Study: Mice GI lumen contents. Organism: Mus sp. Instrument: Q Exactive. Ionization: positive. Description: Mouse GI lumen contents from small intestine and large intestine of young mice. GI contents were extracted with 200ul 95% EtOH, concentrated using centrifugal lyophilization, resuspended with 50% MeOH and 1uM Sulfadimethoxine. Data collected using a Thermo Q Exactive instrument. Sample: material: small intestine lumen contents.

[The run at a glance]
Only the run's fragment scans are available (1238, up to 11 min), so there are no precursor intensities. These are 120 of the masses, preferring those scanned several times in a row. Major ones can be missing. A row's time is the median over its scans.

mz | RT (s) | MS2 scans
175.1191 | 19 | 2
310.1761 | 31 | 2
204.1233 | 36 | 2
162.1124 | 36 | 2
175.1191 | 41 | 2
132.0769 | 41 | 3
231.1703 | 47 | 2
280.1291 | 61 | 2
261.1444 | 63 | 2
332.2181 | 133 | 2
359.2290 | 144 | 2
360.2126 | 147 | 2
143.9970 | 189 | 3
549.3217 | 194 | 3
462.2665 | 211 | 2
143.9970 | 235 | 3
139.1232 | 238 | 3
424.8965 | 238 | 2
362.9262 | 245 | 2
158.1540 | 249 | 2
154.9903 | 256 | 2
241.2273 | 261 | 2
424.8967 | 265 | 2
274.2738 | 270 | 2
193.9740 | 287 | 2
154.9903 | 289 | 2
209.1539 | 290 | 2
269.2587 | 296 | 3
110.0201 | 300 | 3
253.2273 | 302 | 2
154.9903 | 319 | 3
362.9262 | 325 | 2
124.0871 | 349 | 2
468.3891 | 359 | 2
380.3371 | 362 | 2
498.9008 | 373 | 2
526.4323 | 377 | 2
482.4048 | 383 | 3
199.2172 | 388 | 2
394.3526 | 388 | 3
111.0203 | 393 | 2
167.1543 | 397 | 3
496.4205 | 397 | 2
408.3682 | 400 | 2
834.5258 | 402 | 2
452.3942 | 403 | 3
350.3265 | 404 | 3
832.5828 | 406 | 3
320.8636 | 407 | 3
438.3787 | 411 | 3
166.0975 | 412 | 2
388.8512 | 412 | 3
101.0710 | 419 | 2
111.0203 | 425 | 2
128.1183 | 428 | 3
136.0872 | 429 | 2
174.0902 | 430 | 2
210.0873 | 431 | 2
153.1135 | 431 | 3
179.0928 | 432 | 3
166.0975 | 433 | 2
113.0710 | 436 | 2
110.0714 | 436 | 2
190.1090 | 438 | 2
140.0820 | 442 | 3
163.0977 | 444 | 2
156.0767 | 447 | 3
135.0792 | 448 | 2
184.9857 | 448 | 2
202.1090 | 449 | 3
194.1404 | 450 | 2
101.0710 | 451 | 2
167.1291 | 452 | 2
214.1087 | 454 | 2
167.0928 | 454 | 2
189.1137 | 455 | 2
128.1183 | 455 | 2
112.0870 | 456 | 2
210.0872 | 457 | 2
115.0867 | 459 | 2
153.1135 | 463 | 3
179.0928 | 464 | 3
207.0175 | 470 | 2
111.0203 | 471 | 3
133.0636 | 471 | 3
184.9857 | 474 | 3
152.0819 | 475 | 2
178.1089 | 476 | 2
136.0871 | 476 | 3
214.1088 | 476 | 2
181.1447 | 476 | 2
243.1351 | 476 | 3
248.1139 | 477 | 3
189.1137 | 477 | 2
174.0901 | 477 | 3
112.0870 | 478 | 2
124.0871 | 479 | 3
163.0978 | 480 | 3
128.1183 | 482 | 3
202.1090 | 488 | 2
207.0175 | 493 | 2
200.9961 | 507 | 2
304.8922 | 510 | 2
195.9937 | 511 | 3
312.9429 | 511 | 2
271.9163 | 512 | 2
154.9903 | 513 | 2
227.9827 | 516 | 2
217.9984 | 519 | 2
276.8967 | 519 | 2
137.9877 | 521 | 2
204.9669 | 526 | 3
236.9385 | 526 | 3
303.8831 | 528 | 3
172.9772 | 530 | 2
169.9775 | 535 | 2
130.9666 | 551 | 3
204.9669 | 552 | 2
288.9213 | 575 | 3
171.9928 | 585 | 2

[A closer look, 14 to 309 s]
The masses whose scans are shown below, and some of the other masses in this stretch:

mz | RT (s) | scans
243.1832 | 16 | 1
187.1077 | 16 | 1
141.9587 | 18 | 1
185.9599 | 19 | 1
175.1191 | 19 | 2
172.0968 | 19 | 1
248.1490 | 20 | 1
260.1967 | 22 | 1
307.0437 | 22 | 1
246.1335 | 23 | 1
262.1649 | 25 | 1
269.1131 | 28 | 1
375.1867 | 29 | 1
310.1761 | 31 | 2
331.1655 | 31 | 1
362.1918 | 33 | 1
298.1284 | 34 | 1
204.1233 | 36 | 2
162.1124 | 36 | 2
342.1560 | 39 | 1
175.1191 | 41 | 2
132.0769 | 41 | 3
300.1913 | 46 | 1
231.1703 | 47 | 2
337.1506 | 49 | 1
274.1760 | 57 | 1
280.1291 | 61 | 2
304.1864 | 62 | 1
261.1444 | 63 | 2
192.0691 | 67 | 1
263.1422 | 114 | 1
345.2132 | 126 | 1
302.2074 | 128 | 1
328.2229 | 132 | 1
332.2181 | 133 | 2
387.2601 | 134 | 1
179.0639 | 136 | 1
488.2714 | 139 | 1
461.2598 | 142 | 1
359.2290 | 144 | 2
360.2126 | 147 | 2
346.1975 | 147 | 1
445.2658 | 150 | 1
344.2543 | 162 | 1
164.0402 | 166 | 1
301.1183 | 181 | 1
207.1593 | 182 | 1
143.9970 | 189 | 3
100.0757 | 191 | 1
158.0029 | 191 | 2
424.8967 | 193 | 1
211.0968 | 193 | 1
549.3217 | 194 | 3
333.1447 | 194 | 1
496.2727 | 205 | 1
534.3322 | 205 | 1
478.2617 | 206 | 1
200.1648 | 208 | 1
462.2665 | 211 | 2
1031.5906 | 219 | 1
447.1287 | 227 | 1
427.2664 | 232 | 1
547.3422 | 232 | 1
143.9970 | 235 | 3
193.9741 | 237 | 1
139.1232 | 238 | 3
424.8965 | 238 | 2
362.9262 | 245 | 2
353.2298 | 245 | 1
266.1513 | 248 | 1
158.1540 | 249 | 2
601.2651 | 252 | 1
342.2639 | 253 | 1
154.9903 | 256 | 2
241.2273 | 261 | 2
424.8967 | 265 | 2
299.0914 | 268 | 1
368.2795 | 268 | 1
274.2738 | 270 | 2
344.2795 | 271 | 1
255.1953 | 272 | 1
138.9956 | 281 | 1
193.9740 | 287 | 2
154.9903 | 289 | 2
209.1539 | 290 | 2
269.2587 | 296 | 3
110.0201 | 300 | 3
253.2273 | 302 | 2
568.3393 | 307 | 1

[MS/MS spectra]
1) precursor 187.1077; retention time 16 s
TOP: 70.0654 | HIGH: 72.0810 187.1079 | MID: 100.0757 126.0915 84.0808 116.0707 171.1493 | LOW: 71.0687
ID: Ion C8H15N2O3+, likely [M+H]+ of C8H14N2O3; structure open. Class: Carboxylic acids and derivatives.
Assigned peaks:
70.0654 = C4H8N+
72.0810 = C4H10N+
84.0808 = C5H10N+
100.0757 = C5H10NO+ loss of C3H5NO2
116.0707 = C5H10NO2+ loss of C3H5NO
126.0915 = C7H12NO+ loss of CH3NO2
187.1079 = C8H15N2O3+ (precursor)
Ranked candidates for C8H14N2O3 [M+H]+:
0.10 H-pro-ala-oh, CC(NC(=O)C1CCCN1)C(=O)O
0.90 something else

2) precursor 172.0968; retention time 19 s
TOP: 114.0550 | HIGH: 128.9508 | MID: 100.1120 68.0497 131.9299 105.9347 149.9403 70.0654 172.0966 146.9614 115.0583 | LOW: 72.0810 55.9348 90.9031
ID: Ion C8H14NO3+, likely [M+H]+ of C8H13NO3; structure open.
Assigned peaks:
68.0497 = C4H6N+
70.0654 = C4H8N+
72.0810 = C4H10N+
100.1120 = C6H14N+ loss of C2O3
114.0550 = C5H8NO2+ loss of C3H6O
172.0966 = C8H14NO3+ (precursor)
Ranked candidates for C8H13NO3 [M+H]+:
0.15 CC(=O)CC1CCC(C(=O)O)N1 (in silico)
0.85 something else

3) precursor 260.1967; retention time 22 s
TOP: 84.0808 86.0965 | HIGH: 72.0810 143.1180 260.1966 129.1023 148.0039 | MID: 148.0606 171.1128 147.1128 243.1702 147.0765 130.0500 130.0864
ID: Ion C12H26N3O3+, likely [M+H]+ of C12H25N3O3; structure open. Class: Carboxylic acids and derivatives.
Assigned peaks:
72.0810 = C4H10N+
84.0808 = C5H10N+
86.0965 = C5H12N+
129.1023 = C6H13N2O+
130.0500 = C5H8NO3+
130.0864 = C6H12NO2+
143.1180 = C7H15N2O+
147.0765 = C5H11N2O3+
147.1128 = C6H15N2O2+
171.1128 = C8H15N2O2+ loss of C4H11NO
243.1702 = C12H23N2O3+ loss of NH3
260.1966 = C12H26N3O3+ (precursor)
Ranked candidates for C12H25N3O3 [M+H]+:
0.17 isoleucyl-lysine, CCC(C)C(N)C(=O)NC(CCCCN)C(=O)O
0.10 leucyllysine, CC(C)CC(N)C(=O)NC(CCCCN)C(=O)O
0.04 H-Lys-Leu-OH, CC(C)CC(NC(=O)C(N)CCCCN)C(=O)O
0.04 Lysyl-Isoleucine, CCC(C)C(NC(=O)C(N)CCCCN)C(=O)O
0.65 something else

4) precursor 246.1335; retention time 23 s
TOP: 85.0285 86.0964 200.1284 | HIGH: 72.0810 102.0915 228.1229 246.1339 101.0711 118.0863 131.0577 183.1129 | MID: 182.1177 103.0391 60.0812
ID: CAR 4:1;O, C11H19NO5, [M+H]+; acylcarnitine by its class-specific fragments.
Assigned peaks:
60.0812 = C3H10N+
72.0810 = C4H10N+
85.0285 = C4H5O2+
86.0964 = C5H12N+
102.0915 = C5H12NO+
103.0391 = C4H7O3+
118.0863 = C5H12NO2+
182.1177 = C10H16NO2+ loss of CH2O2 + H2O
200.1284 = C10H18NO3+ loss of CH2O2
228.1229 = C11H18NO4+ loss of H2O
246.1339 = C11H20NO5+ (precursor)

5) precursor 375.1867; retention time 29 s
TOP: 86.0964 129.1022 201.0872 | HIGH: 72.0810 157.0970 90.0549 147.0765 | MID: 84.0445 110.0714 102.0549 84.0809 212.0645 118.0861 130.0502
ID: Ion C15H27N4O7+, likely [M+H]+ of C15H26N4O7; structure open. Class: Polypeptides.
Assigned peaks:
72.0810 = C4H10N+
84.0445 = C4H6NO+
84.0809 = C5H10N+
86.0964 = C5H12N+
90.0549 = C3H8NO2+
102.0549 = C4H8NO2+
110.0714 = C5H8N3+
118.0861 = C5H12NO2+
129.1022 = C6H13N2O+
130.0502 = C5H8NO3+
147.0765 = C5H11N2O3+
157.0970 = C7H13N2O2+
201.0872 = C8H13N2O4+
Ranked candidates for C15H26N4O7 [M+H]+:
0.16 CC(NC(=O)C(NC(=O)CN)C(C)C)C(=O)NC(CCC(=O)O)C(=O)O
0.05 CC(NC(=O)C(CCC(=O)O)NC(=O)C(NC(=O)CN)C(C)C)C(=O)O (in silico)
0.79 something else

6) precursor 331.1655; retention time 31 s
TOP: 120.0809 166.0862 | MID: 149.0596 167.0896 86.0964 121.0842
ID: Composition C18H23N2O4+; not identified further. Class: Carboxylic acids and derivatives.
Assigned peaks:
86.0964 = C5H12N+
120.0809 = C8H10N+
149.0596 = C9H9O2+
166.0862 = C9H12NO2+

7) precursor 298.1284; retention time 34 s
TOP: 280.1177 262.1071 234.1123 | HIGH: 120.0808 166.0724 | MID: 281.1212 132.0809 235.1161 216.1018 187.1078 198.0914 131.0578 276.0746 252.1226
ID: Ion C14H20NO6+, likely [M+H]+ of C14H19NO6; structure open. Class: Carboxylic acids and derivatives.
Assigned peaks:
120.0808 = C8H10N+
132.0809 = C9H10N+
198.0914 = C13H12NO+
216.1018 = C13H14NO2+
234.1123 = C13H16NO3+ loss of CH2O2 + H2O
252.1226 = C13H18NO4+ loss of CH2O2
262.1071 = C14H16NO4+ loss of 2 H2O
280.1177 = C14H18NO5+ loss of H2O
Ranked candidates for C14H19NO6 [M+H]+:
0.24 O=C(O)C(Cc1ccccc1)NCC1(O)OCC(O)C1O
0.19 O=C(O)C(Cc1ccccc1)NCC(=O)C(O)C(O)CO
0.57 something else

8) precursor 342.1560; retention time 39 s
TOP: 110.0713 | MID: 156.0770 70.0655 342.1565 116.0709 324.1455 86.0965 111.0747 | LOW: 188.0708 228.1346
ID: Composition C17H20N5O3+; not identified further. Class: Carboxylic acids and derivatives.
Assigned peaks:
70.0655 = C4H8N+
86.0965 = C5H12N+
110.0713 = C5H8N3+
116.0709 = C5H10NO2+
156.0770 = C6H10N3O2+
188.0708 = C11H10NO2+
324.1455 = C17H18N5O2+ loss of H2O
342.1565 = C17H20N5O3+ (precursor)

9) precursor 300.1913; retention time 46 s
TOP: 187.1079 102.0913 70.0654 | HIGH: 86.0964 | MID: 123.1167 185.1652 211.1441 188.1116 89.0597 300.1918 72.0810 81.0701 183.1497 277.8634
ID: Ion C14H26N3O4+, likely [M+H]+ of C14H25N3O4; structure open.
Assigned peaks:
70.0654 = C4H8N+
72.0810 = C4H10N+
81.0701 = C6H9+
86.0964 = C5H12N+
102.0913 = C5H12NO+
123.1167 = C9H15+
183.1497 = C10H19N2O+
185.1652 = C10H21N2O+
187.1079 = C8H15N2O3+
211.1441 = C11H19N2O2+ loss of C3H7NO2
300.1918 = C14H26N3O4+ (precursor)
Ranked candidates for C14H25N3O4 [M+H]+:
0.17 Ile-Pro-Ala, CCC(C)C(N)C(=O)N1CCCC1C(=O)NC(C)C(=O)O
0.03 Leu-Pro-Ala, CC(C)CC(N)C(=O)N1CCCC1C(=O)NC(C)C(=O)O
0.80 something else

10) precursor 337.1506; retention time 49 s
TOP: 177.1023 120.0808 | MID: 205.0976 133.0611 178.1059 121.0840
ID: Tentatively NCC(=O)NC(Cc1ccccc1)C(=O)NCC(=O)NCC(=O)O or a related isomer (C15H20N4O5, [M+H]+). Class: Polypeptides.
Assigned peaks:
120.0808 = C8H10N+
133.0611 = C4H9N2O3+
177.1023 = C10H13N2O+
205.0976 = C11H13N2O2+

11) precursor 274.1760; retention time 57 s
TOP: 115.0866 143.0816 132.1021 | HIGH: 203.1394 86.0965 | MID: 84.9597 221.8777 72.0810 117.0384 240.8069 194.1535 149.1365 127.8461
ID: Ion C12H24N3O4+, likely [M+H]+ of C12H23N3O4; structure open.
Assigned peaks:
72.0810 = C4H10N+
86.0965 = C5H12N+
115.0866 = C5H11N2O+
132.1021 = C6H14NO2+
143.0816 = C6H11N2O2+
203.1394 = C9H19N2O3+ loss of C3H5NO
Ranked candidates for C12H23N3O4 [M+H]+:
0.19 Ala-Ala-Leu, CC(C)CC(NC(=O)C(C)NC(=O)C(C)N)C(=O)O
0.14 Ala-Ala-Ile, CCC(C)C(NC(=O)C(C)NC(=O)C(C)N)C(=O)O
0.67 something else

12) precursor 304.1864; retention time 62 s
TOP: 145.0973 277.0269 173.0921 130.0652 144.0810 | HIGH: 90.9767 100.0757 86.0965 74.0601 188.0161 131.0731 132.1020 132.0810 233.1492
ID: Composition C13H26N3O5+; not identified further.
Assigned peaks:
74.0601 = C3H8NO+
86.0965 = C5H12N+
100.0757 = C5H10NO+
130.0652 = C9H8N+
131.0731 = C9H9N+•
132.0810 = C9H10N+
132.1020 = C6H14NO2+
144.0810 = C10H10N+
145.0973 = C6H13N2O2+
173.0921 = C7H13N2O3+
233.1492 = C10H21N2O4+ loss of C3H5NO

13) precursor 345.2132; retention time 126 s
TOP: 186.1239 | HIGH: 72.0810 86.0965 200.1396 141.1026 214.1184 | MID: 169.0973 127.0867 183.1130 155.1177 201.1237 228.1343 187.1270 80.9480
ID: Ion C15H29N4O5+, likely [M+H]+ of C15H28N4O5; structure open.
Assigned peaks:
72.0810 = C4H10N+
86.0965 = C5H12N+
127.0867 = C6H11N2O+
141.1026 = C7H13N2O+
155.1177 = C8H15N2O+
169.0973 = C8H13N2O2+
183.1130 = C9H15N2O2+
186.1239 = C8H16N3O2+
200.1396 = C9H18N3O2+
201.1237 = C9H17N2O3+
214.1184 = C9H16N3O3+
228.1343 = C10H18N3O3+

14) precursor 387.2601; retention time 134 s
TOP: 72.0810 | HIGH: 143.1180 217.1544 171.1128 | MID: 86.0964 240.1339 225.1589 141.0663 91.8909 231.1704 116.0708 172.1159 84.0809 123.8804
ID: Ion C18H35N4O5+, likely [M+H]+ of C18H34N4O5; structure open. Class: Polypeptides.
Assigned peaks:
72.0810 = C4H10N+
84.0809 = C5H10N+
86.0964 = C5H12N+
116.0708 = C5H10NO2+
141.0663 = C6H9N2O2+
143.1180 = C7H15N2O+
171.1128 = C8H15N2O2+
217.1544 = C10H21N2O3+
225.1589 = C12H21N2O2+
231.1704 = C11H23N2O3+
240.1339 = C11H18N3O3+

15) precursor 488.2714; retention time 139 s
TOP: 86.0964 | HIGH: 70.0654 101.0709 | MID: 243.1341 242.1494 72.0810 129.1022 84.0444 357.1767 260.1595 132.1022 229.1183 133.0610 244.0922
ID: Ion C21H38N5O8+, likely [M+H]+ of C21H37N5O8; structure open.
Assigned peaks:
70.0654 = C4H8N+
72.0810 = C4H10N+
84.0444 = C4H6NO+
86.0964 = C5H12N+
101.0709 = C4H9N2O+
129.1022 = C6H13N2O+
132.1022 = C6H14NO2+
133.0610 = C4H9N2O3+
229.1183 = C10H17N2O4+
242.1494 = C11H20N3O3+
243.1341 = C11H19N2O4+
244.0922 = C9H14N3O5+
357.1767 = C15H25N4O6+

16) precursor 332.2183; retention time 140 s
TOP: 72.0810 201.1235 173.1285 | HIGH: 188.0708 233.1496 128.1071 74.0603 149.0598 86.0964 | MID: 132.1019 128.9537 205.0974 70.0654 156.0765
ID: Ion C15H30N3O5+, likely [M+H]+ of C15H29N3O5; structure open. Class: Polypeptides.
Assigned peaks:
70.0654 = C4H8N+
72.0810 = C4H10N+
74.0603 = C3H8NO+
86.0964 = C5H12N+
128.1071 = C7H14NO+
132.1019 = C6H14NO2+
149.0598 = C9H9O2+
156.0765 = C6H10N3O2+
173.1285 = C8H17N2O2+
201.1235 = C9H17N2O3+
233.1496 = C10H21N2O4+ loss of C5H9NO
Ranked candidates for C15H29N3O5 [M+H]+:
0.12 Val-Thr-Leu, CC(C)CC(NC(=O)C(NC(=O)C(N)C(C)C)C(C)O)C(=O)O
0.05 Val-Thr-Ile, CCC(C)C(NC(=O)C(NC(=O)C(N)C(C)C)C(C)O)C(=O)O
0.83 something else

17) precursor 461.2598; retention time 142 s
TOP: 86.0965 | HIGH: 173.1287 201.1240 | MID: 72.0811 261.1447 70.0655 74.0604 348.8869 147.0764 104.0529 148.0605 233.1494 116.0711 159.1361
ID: Ion C20H37N4O8+, likely [M+H]+ of C20H36N4O8; structure open.
Assigned peaks:
70.0655 = C4H8N+
72.0811 = C4H10N+
74.0604 = C3H8NO+
86.0965 = C5H12N+
116.0711 = C5H10NO2+
147.0764 = C5H11N2O3+
148.0605 = C5H10NO4+
173.1287 = C8H17N2O2+
201.1240 = C9H17N2O3+
233.1494 = C10H21N2O4+
261.1447 = C11H21N2O5+

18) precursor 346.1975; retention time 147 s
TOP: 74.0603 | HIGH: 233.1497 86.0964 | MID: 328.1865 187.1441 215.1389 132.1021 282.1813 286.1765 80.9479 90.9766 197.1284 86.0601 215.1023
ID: Ion C15H28N3O6+, likely [M+H]+ of C15H27N3O6; structure open. Class: Carboxylic acids and derivatives.
Assigned peaks:
74.0603 = C3H8NO+
86.0601 = C4H8NO+
86.0964 = C5H12N+
132.1021 = C6H14NO2+
187.1441 = C9H19N2O2+
197.1284 = C10H17N2O2+
215.1023 = C9H15N2O4+
215.1389 = C10H19N2O3+
233.1497 = C10H21N2O4+
282.1813 = C14H24N3O3+ loss of CH2O2 + H2O
286.1765 = C13H24N3O4+ loss of C2H4O2
328.1865 = C15H26N3O5+ loss of H2O

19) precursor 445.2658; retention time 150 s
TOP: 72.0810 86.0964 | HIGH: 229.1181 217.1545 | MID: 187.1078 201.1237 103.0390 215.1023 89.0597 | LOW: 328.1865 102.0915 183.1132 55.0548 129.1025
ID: Ion C20H37N4O7+, likely [M+H]+ of C20H36N4O7; structure open. Class: Polypeptides.
Assigned peaks:
55.0548 = C4H7+
72.0810 = C4H10N+
86.0964 = C5H12N+
89.0597 = C4H9O2+
102.0915 = C5H12NO+
103.0390 = C4H7O3+
129.1025 = C6H13N2O+
183.1132 = C9H15N2O2+
187.1078 = C8H15N2O3+
201.1237 = C9H17N2O3+
215.1023 = C9H15N2O4+
217.1545 = C10H21N2O3+
229.1181 = C10H17N2O4+
328.1865 = C15H26N3O5+
Ranked candidates for C20H36N4O7 [M+H]+:
0.07 CC(C)CC(N)C(=O)NC(CC(=O)O)C(=O)NC(C(=O)NC(C(=O)O)C(C)C)C(C)C (in silico)
0.04 CCC(C)C(N)C(=O)NC(CC(=O)O)C(=O)NC(C(=O)NC(C(=O)O)C(C)C)C(C)C (in silico)
0.89 something else

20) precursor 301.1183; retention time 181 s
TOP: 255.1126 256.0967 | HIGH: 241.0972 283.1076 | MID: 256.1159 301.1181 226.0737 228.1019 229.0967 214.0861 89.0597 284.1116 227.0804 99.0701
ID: Ion C16H17N2O4+, likely [M+H]+ of C16H16N2O4; structure open.
Assigned peaks:
214.0861 = C13H12NO2+ loss of C3H5NO2
226.0737 = C13H10N2O2+•
228.1019 = C14H14NO2+ loss of C2H3NO2
229.0967 = C13H13N2O2+ loss of C3H4O2
241.0972 = C14H13N2O2+ loss of C2H4O2
255.1126 = C15H15N2O2+ loss of CH2O2
256.0967 = C15H14NO3+ loss of CH3NO
283.1076 = C16H15N2O3+ loss of H2O
301.1181 = C16H17N2O4+ (precursor)
Ranked candidates for C16H16N2O4 [M+H]+:
0.06 CCc1cc(=O)n(C)c2c1C(=O)C1=C(NC(O)C=C1C)C2=O
0.04 CCN1C2=C(C(=O)c3c(C)cc(=O)[nH]c3C2=O)C(C)=CC1O
0.90 something else

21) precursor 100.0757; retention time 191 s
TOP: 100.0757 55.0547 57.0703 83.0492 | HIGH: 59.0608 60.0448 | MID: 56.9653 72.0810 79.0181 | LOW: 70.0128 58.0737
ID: Composition C5H10NO+; not identified further.
Assigned peaks:
55.0547 = C4H7+ loss of CH3NO
57.0703 = C4H9+ loss of HNCO
60.0448 = C2H6NO+ loss of C3H4
72.0810 = C4H10N+ loss of CO
83.0492 = C5H7O+ loss of NH3
100.0757 = C5H10NO+ (precursor)

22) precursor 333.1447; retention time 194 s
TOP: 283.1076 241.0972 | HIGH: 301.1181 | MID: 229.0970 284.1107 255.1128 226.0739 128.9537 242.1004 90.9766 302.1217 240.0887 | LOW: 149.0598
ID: Ion C17H21N2O5+, likely [M+H]+ of C17H20N2O5; structure open.
Assigned peaks:
149.0598 = C9H9O2+
226.0739 = C13H10N2O2+•
229.0970 = C13H13N2O2+
241.0972 = C14H13N2O2+ loss of C3H8O3
255.1128 = C15H15N2O2+ loss of C2H6O3
283.1076 = C16H15N2O3+
301.1181 = C16H17N2O4+ loss of CH4O

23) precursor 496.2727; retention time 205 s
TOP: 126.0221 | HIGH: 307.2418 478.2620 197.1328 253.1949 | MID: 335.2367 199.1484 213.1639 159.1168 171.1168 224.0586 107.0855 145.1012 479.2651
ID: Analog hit: (((3a,4b,7a)-3,4,7-trihydroxy-24-oxocholan-24-yl)amino)ethanesulfonic acid | CC(CCC(=O)NCCS(=O)(=O)O)C1CCC2C3C(O)CC4C(O)C(O)CCC4(C)C3CCC12C | [M+H-2H2O]+ | delta +15.9949 | +O. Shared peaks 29, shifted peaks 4. Ion formula C26H42NO6S+. The scaffold is a hypothesis.
Assigned peaks:
107.0855 = C8H11+
126.0221 = C2H8NO3S+
145.1012 = C11H13+
159.1168 = C12H15+
171.1168 = C13H15+
197.1328 = C15H17+
199.1484 = C15H19+
213.1639 = C16H21+
224.0586 = C7H14NO5S+
335.2367 = C24H31O+

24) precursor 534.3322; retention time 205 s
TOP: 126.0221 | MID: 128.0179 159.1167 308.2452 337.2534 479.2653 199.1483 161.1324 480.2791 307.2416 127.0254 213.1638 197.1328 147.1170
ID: Small ions: 161.1324 C12H17+, 159.1167 C12H15+, 147.1170 C11H15+. Formula: undetermined. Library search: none.

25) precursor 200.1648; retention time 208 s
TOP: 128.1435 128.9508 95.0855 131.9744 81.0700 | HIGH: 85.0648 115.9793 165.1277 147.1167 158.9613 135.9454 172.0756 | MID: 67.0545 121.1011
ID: Composition C11H22NO2+; not identified further.
Assigned peaks:
67.0545 = C5H7+
81.0700 = C6H9+
85.0648 = C5H9O+
95.0855 = C7H11+
121.1011 = C9H13+
147.1167 = C11H15+ loss of 2 H2O + NH3
165.1277 = C11H17O+ loss of H2O + NH3

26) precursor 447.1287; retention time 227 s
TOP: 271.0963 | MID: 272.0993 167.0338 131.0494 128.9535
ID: Ion C22H23O10+, likely [M+H]+ of C22H22O10; structure open. Class: Flavonoids.
Assigned peaks:
131.0494 = C9H7O+
167.0338 = C8H7O4+
271.0963 = C16H15O4+

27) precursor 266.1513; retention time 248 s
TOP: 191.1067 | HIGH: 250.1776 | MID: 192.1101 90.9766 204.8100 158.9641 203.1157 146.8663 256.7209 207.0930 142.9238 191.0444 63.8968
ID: Tentatively 13-aminotridec-8-enoic acid, NCCCCC=CCCCCCCC(=O)O or a related isomer (C13H25NO2, [M+K]+). Class: Fatty Acyls. This ion alone may not settle the call.

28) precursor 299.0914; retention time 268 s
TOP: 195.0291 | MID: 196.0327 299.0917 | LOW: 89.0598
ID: Formula candidates: C17H15O5+, score 0.53. If right, neutral C17H14O5, [M+H]+. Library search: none.

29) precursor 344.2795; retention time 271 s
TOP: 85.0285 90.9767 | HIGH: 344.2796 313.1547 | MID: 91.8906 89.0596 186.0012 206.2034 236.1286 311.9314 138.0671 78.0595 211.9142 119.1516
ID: Ion formula probably C19H38NO4+. Class: Fatty Acyls.
Assigned peaks:
85.0285 = C4H5O2+
344.2796 = C19H38NO4+ (precursor)

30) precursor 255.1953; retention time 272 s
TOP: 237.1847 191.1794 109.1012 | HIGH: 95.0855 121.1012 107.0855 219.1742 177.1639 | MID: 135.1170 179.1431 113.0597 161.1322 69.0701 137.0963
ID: Composition C15H27O3+; not identified further.
Assigned peaks:
69.0701 = C5H9+
95.0855 = C7H11+
107.0855 = C8H11+
109.1012 = C8H13+
113.0597 = C6H9O2+
121.1012 = C9H13+
135.1170 = C10H15+
137.0963 = C9H13O+
161.1322 = C12H17+
177.1639 = C13H21+ loss of C2H6O3
179.1431 = C12H19O+ loss of C3H8O2
191.1794 = C14H23+ loss of CH2O2 + H2O
219.1742 = C15H23O+ loss of 2 H2O
237.1847 = C15H25O2+ loss of H2O

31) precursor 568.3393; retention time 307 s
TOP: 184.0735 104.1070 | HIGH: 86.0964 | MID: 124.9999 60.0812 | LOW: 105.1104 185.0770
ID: lysophosphatidylcholine; LPC 22:6; C30H50NO7P; [M+H]+. The chain is known only by its carbons and double bonds.
Assigned peaks:
60.0812 = C3H10N+
86.0964 = C5H12N+
104.1070 = C5H14NO+
124.9999 = C2H6O4P+
184.0735 = C5H15NO4P+

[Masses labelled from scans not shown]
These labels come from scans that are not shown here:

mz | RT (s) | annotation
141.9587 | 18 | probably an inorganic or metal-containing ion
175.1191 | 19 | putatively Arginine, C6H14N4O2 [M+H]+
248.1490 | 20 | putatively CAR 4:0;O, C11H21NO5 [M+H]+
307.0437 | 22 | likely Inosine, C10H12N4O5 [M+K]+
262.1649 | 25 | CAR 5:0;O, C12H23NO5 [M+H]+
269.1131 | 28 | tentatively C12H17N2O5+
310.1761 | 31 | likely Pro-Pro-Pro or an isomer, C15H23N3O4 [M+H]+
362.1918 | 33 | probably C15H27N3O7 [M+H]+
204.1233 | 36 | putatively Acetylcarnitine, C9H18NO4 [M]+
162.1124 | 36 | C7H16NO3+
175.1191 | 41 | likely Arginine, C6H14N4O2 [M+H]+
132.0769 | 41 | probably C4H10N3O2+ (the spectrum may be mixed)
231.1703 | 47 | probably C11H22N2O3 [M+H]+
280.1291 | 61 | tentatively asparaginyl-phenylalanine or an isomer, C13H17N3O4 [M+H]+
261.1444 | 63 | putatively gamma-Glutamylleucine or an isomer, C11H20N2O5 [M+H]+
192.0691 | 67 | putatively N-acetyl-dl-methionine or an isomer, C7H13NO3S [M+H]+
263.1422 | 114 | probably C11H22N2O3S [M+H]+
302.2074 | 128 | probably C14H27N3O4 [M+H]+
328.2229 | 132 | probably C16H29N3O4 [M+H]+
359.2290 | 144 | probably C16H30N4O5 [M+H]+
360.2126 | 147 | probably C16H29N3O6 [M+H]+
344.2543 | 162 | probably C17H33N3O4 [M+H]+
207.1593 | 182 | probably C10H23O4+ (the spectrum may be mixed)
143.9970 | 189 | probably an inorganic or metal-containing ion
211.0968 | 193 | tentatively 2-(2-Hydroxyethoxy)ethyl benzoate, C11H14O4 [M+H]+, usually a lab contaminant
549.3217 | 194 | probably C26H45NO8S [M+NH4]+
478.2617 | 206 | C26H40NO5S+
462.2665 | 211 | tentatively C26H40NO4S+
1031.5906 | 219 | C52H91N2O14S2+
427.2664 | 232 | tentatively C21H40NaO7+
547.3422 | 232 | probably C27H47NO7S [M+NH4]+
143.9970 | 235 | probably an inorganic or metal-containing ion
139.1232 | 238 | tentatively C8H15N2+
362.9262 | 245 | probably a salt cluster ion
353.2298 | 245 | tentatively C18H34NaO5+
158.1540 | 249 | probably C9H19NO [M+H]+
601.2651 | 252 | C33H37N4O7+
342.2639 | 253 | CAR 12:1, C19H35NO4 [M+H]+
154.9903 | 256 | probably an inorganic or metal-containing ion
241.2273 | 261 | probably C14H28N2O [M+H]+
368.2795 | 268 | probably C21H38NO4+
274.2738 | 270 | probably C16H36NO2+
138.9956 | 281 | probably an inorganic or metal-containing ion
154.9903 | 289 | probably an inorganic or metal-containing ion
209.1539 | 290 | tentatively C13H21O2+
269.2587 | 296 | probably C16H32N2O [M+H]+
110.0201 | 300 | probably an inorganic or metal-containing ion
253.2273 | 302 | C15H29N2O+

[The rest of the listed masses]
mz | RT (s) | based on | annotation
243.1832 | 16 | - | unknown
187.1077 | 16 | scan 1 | probably C8H14N2O3 [M+H]+
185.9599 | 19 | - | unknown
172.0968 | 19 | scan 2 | probably C8H13NO3 [M+H]+
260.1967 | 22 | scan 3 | probably C12H25N3O3 [M+H]+
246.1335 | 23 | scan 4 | CAR 4:1;O, C11H19NO5 [M+H]+
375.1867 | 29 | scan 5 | probably C15H26N4O7 [M+H]+
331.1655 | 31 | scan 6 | C18H23N2O4+
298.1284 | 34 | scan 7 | probably C14H19NO6 [M+H]+
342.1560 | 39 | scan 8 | C17H20N5O3+
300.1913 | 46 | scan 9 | probably C14H25N3O4 [M+H]+
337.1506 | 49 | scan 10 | tentatively NCC(=O)NC(Cc1ccccc1)C(=O)NCC(=O)NCC(=O)O or an isomer, C15H20N4O5 [M+H]+
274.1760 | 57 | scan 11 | probably C12H23N3O4 [M+H]+
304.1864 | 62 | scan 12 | C13H26N3O5+
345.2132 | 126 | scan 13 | probably C15H28N4O5 [M+H]+
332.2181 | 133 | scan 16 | probably C15H29N3O5 [M+H]+
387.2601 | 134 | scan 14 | probably C18H34N4O5 [M+H]+
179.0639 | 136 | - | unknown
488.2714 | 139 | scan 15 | probably C21H37N5O8 [M+H]+
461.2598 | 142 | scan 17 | probably C20H36N4O8 [M+H]+
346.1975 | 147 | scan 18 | probably C15H27N3O6 [M+H]+
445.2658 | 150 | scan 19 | probably C20H36N4O7 [M+H]+
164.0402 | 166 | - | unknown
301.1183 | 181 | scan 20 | probably C16H16N2O4 [M+H]+
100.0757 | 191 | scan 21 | C5H10NO+
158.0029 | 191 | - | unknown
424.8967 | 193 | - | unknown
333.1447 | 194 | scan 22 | probably C17H20N2O5 [M+H]+
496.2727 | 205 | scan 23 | C26H42NO6S+
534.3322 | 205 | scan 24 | unknown
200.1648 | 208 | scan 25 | C11H22NO2+
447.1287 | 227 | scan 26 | probably C22H22O10 [M+H]+
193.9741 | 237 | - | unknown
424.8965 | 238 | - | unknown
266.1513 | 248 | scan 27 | tentatively 13-aminotridec-8-enoic acid or an isomer, C13H25NO2 [M+K]+
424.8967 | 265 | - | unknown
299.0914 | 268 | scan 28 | unknown
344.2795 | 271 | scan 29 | tentatively C19H38NO4+
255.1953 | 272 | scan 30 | C15H27O3+
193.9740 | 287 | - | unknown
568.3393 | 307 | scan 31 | LPC 22:6, C30H50NO7P [M+H]+